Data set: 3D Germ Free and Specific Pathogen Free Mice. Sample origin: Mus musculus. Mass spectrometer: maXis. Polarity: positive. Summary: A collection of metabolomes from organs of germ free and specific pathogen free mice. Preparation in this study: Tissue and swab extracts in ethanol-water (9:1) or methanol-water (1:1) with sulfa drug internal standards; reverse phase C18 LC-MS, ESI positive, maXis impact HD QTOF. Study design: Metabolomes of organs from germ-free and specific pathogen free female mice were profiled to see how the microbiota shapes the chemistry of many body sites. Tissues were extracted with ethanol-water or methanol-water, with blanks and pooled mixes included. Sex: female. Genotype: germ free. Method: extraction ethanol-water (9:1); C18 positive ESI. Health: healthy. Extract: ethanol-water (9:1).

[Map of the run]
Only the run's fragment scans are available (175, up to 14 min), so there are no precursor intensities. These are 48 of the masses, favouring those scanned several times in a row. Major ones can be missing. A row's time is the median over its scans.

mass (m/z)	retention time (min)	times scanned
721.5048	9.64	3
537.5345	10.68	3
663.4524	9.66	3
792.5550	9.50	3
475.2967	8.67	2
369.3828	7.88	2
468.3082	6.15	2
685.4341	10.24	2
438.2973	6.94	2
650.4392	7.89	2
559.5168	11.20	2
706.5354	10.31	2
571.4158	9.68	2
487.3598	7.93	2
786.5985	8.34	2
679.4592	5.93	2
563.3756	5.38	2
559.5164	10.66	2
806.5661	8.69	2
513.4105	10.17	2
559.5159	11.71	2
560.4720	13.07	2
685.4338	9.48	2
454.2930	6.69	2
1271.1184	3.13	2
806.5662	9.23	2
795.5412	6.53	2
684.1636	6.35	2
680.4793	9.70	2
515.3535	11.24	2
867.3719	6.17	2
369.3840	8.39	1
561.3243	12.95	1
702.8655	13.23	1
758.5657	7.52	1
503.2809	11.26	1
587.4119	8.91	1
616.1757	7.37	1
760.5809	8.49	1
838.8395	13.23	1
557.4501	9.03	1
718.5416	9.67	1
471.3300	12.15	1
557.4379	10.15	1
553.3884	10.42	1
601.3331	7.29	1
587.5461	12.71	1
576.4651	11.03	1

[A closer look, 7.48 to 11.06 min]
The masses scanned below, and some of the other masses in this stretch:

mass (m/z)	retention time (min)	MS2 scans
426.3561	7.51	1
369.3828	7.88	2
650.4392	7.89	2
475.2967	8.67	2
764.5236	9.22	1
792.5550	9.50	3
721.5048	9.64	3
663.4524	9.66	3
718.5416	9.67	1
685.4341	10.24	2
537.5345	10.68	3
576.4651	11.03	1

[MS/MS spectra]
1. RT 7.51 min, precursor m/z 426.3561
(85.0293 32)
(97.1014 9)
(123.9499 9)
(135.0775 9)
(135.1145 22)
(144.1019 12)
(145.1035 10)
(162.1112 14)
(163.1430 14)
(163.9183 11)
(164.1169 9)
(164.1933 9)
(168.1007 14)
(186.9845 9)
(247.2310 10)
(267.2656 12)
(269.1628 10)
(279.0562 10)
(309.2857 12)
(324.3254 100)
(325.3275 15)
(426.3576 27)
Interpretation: Tentative composition C25H48NO4+. A better scan would help confirm this.

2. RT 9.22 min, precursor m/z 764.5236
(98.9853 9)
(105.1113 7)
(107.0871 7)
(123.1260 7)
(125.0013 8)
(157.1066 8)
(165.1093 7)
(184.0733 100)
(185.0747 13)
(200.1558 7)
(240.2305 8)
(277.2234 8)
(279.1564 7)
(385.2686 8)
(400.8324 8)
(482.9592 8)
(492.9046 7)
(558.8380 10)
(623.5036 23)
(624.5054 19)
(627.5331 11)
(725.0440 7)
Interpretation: Mass differences fit C2H8NO4P to 623.5036. Assigned product ions: 627.5331 C41H71O4+, 184.0733 C5H15NO4P+. Tentative composition C43H75NO8P+. Class: Glycerophospholipids.

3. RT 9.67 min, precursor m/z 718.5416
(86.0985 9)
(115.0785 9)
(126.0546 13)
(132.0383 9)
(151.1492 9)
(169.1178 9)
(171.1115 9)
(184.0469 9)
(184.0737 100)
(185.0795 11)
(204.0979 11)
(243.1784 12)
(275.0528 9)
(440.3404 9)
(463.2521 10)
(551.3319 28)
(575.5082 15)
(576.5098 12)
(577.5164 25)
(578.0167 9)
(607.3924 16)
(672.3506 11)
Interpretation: Tentative composition C39H77NO8P+. Class: Glycerophospholipids. A better scan would help confirm this.

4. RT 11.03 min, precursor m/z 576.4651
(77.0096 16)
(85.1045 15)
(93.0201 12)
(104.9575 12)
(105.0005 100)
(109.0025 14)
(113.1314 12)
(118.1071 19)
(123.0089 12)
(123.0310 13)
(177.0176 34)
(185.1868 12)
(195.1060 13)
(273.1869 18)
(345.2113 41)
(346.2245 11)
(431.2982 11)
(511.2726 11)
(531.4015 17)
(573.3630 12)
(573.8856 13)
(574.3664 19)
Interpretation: Assigned product ions: 273.1869 C15H29O2S+, 195.1060 C8H19O3S+, 105.0005 C3H5O2S+. Tentative composition C32H66NO5S+.

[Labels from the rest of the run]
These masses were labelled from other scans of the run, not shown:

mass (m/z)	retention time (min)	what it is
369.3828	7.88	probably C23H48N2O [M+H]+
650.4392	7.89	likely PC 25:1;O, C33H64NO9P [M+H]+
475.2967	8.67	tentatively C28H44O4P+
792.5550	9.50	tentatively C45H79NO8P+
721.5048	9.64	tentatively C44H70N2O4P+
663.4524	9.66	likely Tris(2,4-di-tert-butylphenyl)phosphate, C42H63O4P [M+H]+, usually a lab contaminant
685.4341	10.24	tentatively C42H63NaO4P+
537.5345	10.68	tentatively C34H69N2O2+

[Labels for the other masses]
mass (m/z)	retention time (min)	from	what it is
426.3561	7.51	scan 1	tentatively C25H48NO4+
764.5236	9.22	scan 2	tentatively C43H75NO8P+
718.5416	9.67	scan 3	tentatively C39H77NO8P+
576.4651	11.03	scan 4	tentatively C32H66NO5S+